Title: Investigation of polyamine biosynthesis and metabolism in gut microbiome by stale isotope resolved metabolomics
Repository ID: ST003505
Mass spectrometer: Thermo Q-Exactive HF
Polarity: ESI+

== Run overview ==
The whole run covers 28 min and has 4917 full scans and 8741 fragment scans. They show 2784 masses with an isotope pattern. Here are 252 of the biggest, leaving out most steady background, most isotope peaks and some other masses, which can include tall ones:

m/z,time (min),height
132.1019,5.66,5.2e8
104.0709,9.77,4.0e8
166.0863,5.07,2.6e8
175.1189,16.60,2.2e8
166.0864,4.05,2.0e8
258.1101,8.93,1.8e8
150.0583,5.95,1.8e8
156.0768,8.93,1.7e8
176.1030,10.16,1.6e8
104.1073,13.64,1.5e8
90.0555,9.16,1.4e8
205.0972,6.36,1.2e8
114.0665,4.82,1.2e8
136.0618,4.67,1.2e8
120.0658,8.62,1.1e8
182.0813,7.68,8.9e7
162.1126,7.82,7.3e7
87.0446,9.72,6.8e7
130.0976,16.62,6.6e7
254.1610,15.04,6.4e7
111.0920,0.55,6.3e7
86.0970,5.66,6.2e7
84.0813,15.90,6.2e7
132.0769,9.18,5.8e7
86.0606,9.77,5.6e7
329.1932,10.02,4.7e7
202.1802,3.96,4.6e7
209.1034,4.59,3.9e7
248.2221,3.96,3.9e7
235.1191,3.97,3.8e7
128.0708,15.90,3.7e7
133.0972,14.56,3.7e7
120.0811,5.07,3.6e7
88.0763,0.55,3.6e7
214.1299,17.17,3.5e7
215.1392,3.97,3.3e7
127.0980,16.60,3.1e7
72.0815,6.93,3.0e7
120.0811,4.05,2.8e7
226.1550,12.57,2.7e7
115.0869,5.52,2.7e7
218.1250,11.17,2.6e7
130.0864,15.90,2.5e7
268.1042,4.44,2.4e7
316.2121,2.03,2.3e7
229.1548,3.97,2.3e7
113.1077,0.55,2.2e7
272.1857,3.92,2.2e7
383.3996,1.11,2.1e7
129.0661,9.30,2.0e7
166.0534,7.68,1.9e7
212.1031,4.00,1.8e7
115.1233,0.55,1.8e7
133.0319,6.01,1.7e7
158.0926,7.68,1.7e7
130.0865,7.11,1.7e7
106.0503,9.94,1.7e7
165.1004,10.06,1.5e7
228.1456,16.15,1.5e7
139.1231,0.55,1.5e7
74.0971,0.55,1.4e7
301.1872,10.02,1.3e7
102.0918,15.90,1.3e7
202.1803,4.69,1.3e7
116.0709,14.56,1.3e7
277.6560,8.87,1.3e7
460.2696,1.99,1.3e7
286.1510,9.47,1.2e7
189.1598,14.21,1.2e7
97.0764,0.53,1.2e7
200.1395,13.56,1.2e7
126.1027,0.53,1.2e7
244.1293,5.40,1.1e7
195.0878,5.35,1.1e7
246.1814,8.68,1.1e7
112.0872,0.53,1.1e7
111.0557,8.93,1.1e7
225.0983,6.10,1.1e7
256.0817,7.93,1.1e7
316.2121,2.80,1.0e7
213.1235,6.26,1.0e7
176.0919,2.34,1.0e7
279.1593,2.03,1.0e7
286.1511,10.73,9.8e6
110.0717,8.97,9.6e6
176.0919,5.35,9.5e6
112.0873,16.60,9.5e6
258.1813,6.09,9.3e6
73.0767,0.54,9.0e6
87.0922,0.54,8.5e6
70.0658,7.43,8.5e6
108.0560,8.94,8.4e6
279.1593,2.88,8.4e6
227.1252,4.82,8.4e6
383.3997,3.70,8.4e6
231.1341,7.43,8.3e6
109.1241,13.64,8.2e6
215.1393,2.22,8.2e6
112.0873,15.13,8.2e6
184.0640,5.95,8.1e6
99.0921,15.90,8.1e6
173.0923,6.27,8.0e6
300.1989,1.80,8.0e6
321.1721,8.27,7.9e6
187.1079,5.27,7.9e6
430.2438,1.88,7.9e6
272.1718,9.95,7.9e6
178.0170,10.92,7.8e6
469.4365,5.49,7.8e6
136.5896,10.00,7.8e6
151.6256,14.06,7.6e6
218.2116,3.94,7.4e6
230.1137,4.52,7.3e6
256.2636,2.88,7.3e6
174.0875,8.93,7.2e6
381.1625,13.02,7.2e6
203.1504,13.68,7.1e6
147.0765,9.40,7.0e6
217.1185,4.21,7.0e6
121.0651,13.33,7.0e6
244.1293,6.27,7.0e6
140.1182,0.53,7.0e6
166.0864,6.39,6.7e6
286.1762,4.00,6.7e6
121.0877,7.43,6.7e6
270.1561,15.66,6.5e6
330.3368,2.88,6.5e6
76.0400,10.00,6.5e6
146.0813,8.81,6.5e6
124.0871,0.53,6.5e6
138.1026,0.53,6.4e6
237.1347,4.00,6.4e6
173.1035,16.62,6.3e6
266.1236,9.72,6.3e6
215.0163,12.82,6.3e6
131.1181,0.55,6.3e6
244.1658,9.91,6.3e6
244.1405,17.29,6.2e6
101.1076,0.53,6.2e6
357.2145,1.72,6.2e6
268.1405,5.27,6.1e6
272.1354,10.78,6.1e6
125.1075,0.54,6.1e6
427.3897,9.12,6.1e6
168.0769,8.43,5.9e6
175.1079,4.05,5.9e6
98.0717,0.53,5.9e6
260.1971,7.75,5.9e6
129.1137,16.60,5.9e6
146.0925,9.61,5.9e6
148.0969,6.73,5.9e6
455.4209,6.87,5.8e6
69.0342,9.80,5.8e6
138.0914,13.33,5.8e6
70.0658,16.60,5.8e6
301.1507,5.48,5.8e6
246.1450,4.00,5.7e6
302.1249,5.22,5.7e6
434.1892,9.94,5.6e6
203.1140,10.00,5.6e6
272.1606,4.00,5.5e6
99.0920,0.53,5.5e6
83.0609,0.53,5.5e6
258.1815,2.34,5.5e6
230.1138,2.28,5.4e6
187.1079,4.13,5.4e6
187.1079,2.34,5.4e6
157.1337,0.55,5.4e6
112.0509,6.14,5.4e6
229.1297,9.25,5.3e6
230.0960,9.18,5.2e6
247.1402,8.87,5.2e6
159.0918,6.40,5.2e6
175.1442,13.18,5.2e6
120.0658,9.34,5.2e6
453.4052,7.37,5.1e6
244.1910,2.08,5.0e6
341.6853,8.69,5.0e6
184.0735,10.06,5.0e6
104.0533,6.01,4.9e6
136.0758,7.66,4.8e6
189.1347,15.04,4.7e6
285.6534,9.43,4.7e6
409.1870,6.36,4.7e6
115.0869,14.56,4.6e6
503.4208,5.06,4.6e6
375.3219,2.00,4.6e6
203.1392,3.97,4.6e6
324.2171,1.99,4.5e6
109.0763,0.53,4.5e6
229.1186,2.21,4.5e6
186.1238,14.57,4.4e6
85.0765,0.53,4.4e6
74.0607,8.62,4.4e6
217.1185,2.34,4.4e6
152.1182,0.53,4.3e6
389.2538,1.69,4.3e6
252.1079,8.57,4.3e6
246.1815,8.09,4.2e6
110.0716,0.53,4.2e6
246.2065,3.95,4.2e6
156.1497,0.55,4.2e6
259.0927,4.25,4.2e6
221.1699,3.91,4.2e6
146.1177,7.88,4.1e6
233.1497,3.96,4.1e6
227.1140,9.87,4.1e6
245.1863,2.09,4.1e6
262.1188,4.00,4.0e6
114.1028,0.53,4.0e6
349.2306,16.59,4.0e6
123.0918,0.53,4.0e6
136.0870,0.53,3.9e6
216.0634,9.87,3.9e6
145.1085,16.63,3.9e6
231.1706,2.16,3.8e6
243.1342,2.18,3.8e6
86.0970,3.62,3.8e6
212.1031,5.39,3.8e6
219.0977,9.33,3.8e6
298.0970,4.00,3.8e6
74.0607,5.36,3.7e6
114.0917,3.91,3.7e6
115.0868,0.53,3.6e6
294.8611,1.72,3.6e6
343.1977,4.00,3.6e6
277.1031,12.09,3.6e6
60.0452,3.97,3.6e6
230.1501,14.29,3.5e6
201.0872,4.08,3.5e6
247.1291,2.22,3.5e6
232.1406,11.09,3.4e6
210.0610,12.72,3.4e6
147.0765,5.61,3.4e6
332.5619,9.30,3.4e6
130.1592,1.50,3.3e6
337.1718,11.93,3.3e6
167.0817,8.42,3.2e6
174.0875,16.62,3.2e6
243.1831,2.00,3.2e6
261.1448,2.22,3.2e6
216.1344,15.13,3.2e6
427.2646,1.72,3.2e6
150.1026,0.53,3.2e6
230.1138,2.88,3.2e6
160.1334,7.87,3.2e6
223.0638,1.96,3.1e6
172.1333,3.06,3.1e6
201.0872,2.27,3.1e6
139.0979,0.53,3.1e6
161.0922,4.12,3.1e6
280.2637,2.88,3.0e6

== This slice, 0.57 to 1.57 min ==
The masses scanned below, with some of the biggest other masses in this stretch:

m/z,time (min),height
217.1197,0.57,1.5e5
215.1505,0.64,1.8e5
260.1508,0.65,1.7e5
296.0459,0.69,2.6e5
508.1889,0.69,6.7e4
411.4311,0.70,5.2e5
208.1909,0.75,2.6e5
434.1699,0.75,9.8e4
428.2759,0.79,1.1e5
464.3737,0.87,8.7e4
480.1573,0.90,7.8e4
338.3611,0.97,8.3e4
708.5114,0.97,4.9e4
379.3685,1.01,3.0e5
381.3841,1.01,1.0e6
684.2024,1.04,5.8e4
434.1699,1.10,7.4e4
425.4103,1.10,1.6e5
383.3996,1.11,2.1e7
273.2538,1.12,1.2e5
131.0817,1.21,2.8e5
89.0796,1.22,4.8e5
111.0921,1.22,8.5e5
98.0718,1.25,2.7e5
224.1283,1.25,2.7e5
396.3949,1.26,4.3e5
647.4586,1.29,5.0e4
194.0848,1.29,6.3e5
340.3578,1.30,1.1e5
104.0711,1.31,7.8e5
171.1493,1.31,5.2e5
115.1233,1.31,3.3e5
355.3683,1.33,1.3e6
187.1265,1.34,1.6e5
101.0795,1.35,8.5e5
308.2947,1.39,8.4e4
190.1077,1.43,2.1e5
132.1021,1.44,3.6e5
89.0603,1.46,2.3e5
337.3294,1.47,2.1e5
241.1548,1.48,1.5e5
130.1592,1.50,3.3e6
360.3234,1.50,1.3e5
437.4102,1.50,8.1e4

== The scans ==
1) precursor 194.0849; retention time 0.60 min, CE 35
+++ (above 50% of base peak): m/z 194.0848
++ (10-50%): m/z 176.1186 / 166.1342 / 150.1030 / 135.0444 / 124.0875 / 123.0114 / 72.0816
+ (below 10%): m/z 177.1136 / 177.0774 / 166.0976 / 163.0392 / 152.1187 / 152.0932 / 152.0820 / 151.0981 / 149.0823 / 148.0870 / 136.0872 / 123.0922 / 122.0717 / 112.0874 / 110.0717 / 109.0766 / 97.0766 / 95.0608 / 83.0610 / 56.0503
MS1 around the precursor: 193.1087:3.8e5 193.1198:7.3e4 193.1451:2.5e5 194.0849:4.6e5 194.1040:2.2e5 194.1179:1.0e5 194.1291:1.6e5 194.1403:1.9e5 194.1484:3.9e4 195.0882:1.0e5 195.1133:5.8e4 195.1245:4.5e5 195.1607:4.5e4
Low-mass fragments fit 72.0816 C4H10N+. The spectrum may be mixed.

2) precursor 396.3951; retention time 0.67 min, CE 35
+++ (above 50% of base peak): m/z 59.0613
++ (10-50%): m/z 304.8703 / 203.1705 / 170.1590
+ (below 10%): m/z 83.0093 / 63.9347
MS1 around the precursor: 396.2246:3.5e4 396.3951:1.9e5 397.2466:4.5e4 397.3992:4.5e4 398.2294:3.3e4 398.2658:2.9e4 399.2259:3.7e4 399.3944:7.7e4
Ion formula probably C24H50N3O+. This ion alone may not settle the call.

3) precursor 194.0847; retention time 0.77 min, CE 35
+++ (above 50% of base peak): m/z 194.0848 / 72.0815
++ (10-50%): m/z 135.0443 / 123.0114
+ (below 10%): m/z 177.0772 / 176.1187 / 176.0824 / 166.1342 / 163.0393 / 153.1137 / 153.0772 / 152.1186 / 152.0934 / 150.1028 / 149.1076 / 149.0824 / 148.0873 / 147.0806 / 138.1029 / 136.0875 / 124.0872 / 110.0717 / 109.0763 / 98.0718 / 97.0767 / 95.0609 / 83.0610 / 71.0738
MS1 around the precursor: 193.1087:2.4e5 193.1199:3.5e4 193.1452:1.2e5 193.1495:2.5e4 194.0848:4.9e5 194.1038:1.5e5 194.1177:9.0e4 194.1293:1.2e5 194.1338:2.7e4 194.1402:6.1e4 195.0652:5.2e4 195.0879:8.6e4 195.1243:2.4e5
Ion C7H16NO3S+, likely [M+H-H2O]+ of C7H17NO4S; structure open. This scan alone may not settle the call.
Chance of each structure for C7H17NO4S [M+H-H2O]+: 0.32 3-[2-hydroxypropyl(methyl)amino]propane-1-sulfonic acid, CC(O)CN(C)CCCS(=O)(=O)O; 0.68 not listed

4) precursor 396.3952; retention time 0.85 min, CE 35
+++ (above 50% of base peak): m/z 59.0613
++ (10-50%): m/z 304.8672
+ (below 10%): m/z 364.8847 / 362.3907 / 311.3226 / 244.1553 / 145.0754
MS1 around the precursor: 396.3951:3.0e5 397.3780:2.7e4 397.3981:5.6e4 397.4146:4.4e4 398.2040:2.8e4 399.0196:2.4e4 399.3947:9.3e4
Ion formula probably C24H50N3O+. This ion alone may not settle the call.

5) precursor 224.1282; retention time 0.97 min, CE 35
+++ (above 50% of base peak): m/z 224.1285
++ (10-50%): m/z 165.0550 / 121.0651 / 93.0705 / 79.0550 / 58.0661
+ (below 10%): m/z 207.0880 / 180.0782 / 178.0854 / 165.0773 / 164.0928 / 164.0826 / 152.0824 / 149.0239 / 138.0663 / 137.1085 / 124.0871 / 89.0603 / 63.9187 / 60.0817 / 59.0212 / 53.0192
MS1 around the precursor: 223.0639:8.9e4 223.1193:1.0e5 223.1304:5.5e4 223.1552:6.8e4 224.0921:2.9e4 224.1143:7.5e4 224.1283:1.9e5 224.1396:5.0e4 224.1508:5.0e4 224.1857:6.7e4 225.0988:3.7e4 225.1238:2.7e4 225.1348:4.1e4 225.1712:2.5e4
Fragment formulas: 165.0550 C9H9O3+, 121.0651 C8H9O+, 93.0705 C7H9+. The ion is C12H18NO3+.

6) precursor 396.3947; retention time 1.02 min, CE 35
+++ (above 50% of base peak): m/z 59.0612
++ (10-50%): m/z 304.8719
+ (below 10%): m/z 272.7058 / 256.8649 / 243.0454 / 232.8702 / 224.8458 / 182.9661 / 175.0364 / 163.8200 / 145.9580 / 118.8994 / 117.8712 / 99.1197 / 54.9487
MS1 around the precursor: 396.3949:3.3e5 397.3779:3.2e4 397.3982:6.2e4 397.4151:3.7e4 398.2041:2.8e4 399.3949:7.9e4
Ion formula probably C24H50N3O+. This ion alone may not settle the call.

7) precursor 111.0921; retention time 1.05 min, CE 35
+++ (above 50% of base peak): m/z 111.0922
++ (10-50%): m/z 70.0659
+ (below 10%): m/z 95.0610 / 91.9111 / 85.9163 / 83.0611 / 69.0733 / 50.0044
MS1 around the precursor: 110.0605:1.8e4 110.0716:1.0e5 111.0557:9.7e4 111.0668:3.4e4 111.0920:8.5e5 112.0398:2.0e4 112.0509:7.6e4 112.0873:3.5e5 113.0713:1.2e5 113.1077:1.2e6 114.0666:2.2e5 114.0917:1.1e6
Fragment formulas: 95.0610 C5H7N2+, 83.0611 C4H7N2+, 70.0659 C4H8N+. The ion is C6H11N2+.

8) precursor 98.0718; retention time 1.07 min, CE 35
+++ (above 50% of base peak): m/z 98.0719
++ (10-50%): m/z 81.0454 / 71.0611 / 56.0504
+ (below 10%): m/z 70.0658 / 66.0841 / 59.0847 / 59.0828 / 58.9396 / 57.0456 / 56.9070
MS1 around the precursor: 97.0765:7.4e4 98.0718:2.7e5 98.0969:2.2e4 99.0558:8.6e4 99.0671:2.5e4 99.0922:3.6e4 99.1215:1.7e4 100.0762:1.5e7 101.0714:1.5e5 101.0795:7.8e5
Assigned product ions: 81.0454 C4H5N2+, 71.0611 C3H7N2+, 57.0456 C2H5N2+, 56.0504 C3H6N+. The ion is C4H8N3+.

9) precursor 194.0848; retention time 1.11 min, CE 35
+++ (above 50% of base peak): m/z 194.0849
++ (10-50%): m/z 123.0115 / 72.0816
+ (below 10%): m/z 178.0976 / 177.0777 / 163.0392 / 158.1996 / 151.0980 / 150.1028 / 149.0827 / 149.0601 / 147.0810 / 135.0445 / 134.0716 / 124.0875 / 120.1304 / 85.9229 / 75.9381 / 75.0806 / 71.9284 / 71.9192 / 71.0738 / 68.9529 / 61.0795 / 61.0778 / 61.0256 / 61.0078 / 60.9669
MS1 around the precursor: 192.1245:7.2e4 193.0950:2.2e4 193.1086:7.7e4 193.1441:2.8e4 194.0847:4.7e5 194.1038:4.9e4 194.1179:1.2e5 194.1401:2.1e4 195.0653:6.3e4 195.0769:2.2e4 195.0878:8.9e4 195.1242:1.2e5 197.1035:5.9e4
The ion is C7H16NO3S+. This ion alone may not settle the call.

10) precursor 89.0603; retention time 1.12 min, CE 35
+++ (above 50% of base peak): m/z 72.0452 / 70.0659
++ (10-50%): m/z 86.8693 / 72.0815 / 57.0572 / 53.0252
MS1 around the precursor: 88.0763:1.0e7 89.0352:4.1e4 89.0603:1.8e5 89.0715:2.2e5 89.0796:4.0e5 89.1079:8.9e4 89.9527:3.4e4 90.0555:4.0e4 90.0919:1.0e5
No confident match or formula. The spectrum may be mixed.

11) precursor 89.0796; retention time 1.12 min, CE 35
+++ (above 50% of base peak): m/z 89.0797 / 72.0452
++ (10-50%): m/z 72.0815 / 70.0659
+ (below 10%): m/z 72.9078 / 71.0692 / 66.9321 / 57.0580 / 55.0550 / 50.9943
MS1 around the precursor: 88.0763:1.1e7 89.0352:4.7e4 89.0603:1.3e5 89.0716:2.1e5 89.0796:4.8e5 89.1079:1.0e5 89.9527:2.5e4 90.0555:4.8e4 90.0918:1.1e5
Not annotated. The spectrum may be mixed.

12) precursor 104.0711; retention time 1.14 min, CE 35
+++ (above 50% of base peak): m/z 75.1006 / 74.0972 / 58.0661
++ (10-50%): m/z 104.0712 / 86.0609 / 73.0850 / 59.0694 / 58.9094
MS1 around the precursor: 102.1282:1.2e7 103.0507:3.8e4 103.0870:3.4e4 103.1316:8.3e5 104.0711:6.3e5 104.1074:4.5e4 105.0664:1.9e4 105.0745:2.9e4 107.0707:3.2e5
Precursor loses H2O to 86.0609, CH2O2 to 58.0661. Peaks explained: 86.0609 C4H8NO+, 58.0661 C3H8N+. The ion is C4H10NO2+.

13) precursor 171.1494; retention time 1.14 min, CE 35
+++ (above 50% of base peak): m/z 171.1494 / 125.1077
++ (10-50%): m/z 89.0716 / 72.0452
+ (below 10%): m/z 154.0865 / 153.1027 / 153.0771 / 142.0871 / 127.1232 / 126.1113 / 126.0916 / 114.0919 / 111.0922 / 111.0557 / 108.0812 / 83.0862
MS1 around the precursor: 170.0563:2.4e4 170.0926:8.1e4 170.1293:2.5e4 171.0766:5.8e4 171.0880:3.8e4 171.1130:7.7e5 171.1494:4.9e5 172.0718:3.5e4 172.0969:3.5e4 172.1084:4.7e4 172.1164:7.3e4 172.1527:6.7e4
Precursor loses C2H6O to 125.1077. Ion C9H19N2O+, likely [M+H]+ of C9H18N2O; structure open. The spectrum may be mixed.

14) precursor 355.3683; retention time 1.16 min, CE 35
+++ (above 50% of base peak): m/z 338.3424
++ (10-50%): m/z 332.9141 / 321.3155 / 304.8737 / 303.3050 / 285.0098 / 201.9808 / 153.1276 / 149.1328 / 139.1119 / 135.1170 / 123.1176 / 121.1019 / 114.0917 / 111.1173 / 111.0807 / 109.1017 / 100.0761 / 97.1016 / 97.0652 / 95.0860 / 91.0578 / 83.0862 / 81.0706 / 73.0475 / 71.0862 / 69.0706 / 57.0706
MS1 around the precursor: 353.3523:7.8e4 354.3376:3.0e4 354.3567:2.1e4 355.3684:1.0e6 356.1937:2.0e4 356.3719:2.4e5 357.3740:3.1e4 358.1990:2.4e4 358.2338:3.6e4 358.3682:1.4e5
Precursor loses NH3 to 338.3424. Peaks explained: 338.3424 C22H44NO+, 109.1017 C8H13+, 97.1016 C7H13+, 83.0862 C6H11+. A weak lead: FA 22:1 amide, C22H43NO, [M+NH4]+.

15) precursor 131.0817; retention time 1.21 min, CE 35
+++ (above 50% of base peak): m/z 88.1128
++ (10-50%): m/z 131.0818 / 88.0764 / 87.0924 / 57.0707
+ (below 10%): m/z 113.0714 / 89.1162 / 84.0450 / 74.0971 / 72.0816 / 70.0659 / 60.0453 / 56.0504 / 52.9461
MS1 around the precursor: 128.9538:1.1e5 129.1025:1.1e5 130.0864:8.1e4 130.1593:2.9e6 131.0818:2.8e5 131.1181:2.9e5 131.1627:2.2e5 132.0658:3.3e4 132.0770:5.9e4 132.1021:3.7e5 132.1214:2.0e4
Fragment formulas: 88.0764 C4H10NO+, 87.0924 C4H11N2+, 57.0707 C4H9+. Ion C5H11N2O2+, likely [M+H]+ of C5H10N2O2; structure open. The spectrum may be mixed.

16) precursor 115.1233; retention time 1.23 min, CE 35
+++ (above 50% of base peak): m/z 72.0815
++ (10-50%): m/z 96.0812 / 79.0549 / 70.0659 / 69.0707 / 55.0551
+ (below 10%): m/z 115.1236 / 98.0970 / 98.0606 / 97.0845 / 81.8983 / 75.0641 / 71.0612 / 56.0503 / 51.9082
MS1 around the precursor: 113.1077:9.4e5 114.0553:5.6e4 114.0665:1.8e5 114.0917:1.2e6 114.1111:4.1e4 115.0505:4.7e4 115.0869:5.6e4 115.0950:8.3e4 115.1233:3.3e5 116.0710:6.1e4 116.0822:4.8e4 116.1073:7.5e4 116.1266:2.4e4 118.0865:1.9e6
Precursor loses C2H7N to 70.0659. Assigned ions: 72.0815 C4H10N+, 55.0551 C4H7+. Ion C6H15N2+, likely [M+H]+ of C6H14N2; structure open.

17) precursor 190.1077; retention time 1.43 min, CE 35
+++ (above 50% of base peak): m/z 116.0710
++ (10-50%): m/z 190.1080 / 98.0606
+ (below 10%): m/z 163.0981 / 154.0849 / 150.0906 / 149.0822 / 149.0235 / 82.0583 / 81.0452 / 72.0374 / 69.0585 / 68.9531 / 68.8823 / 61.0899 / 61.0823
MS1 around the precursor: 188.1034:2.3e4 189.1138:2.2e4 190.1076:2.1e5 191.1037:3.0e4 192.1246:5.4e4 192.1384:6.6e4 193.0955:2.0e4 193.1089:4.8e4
The ion is C8H16NO4+. This scan alone may not settle the call.

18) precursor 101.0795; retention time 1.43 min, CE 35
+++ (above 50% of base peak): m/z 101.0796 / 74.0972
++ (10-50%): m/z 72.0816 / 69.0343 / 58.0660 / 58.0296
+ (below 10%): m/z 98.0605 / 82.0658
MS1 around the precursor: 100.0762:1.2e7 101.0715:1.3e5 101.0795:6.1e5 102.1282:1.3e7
Unknown.

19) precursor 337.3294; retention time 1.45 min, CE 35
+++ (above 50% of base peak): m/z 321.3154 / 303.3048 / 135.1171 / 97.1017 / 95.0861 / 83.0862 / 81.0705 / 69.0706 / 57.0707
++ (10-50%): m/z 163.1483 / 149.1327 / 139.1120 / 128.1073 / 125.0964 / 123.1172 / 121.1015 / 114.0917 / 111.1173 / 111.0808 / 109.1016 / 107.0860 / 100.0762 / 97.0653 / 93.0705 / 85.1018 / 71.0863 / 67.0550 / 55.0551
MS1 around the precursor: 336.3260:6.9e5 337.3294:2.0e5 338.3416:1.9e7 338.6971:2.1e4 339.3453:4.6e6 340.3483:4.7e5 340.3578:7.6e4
Likely the lipid FA 22:2 amide (C22H41NO, [M+H]+). What was isolated is the M+1 isotope of that ion.

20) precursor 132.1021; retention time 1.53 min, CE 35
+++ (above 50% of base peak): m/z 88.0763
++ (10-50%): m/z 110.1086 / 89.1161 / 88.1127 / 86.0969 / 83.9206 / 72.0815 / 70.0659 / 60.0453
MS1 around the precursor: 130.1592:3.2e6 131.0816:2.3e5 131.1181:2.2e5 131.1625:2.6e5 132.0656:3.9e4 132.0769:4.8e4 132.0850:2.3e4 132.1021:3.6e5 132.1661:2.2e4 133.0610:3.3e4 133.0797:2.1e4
Precursor loses CO2 to 88.1127, CH2O2 to 86.0969, C2H4O2 to 72.0815. Fragments: 88.0763 C4H10NO+, 70.0659 C4H8N+, 60.0453 C2H6NO+. Ion C6H14NO2+, likely [M+H]+ of C6H13NO2; structure open.
Chance of each structure for C6H13NO2 [M+H]+: 0.16 4-(2-Hydroxyethyl)morpholine, OCCN1CCOCC1; 0.84 not listed

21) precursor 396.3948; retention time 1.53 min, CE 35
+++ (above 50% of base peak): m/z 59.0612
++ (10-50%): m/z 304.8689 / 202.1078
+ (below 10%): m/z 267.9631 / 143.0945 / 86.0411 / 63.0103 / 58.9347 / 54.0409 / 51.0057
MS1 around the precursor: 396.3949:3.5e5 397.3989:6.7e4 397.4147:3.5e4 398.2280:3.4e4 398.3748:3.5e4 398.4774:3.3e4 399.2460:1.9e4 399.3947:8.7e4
Ion formula probably C24H50N3O+. This ion alone may not settle the call.

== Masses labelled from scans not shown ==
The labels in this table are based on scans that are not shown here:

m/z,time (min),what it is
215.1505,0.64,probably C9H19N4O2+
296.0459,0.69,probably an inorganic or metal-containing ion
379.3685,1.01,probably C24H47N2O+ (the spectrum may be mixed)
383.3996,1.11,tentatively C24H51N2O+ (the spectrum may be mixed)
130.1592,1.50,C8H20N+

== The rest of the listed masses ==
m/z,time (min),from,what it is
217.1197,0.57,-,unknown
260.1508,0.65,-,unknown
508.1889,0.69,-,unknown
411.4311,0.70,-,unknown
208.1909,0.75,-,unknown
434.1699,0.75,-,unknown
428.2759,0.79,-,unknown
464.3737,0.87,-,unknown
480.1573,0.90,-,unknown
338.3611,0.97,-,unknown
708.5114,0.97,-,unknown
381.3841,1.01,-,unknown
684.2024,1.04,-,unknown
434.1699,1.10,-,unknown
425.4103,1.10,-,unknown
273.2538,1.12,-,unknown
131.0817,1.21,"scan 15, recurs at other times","probably C5H10N2O2 [M+H]+ (the spectrum may be mixed) (perhaps background, or a peak's tail)"
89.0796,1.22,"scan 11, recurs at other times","unknown (perhaps background, or a peak's tail)"
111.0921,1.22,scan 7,C6H11N2+
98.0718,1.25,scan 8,C4H8N3+
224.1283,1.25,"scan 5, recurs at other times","C12H18NO3+ (perhaps background, or a peak's tail)"
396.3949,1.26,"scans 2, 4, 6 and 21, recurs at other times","tentatively C24H50N3O+ (perhaps background, or a peak's tail)"
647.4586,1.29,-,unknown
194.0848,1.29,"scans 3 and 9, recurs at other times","probably C7H17NO4S [M+H-H2O]+ (perhaps background, or a peak's tail)"
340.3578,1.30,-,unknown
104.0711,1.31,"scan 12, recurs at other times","probably C4H10NO2+ (perhaps background, or a peak's tail)"
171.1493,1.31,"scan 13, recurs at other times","probably C9H18N2O [M+H]+ (the spectrum may be mixed) (perhaps background, or a peak's tail)"
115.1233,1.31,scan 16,probably C6H14N2 [M+H]+
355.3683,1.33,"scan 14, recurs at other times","tentatively FA 22:1 amide, C22H43NO [M+NH4]+, usually a lab contaminant (perhaps background, or a peak's tail)"
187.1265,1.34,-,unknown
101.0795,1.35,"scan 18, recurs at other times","unknown (perhaps background, or a peak's tail)"
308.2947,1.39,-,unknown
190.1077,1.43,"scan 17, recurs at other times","probably C8H16NO4+ (perhaps background, or a peak's tail)"
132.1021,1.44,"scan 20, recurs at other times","probably C6H13NO2 [M+H]+ (perhaps background, or a peak's tail)"
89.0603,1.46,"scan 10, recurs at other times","unknown (perhaps background, or a peak's tail)"
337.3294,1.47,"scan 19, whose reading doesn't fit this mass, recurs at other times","unknown (perhaps background, or a peak's tail)"
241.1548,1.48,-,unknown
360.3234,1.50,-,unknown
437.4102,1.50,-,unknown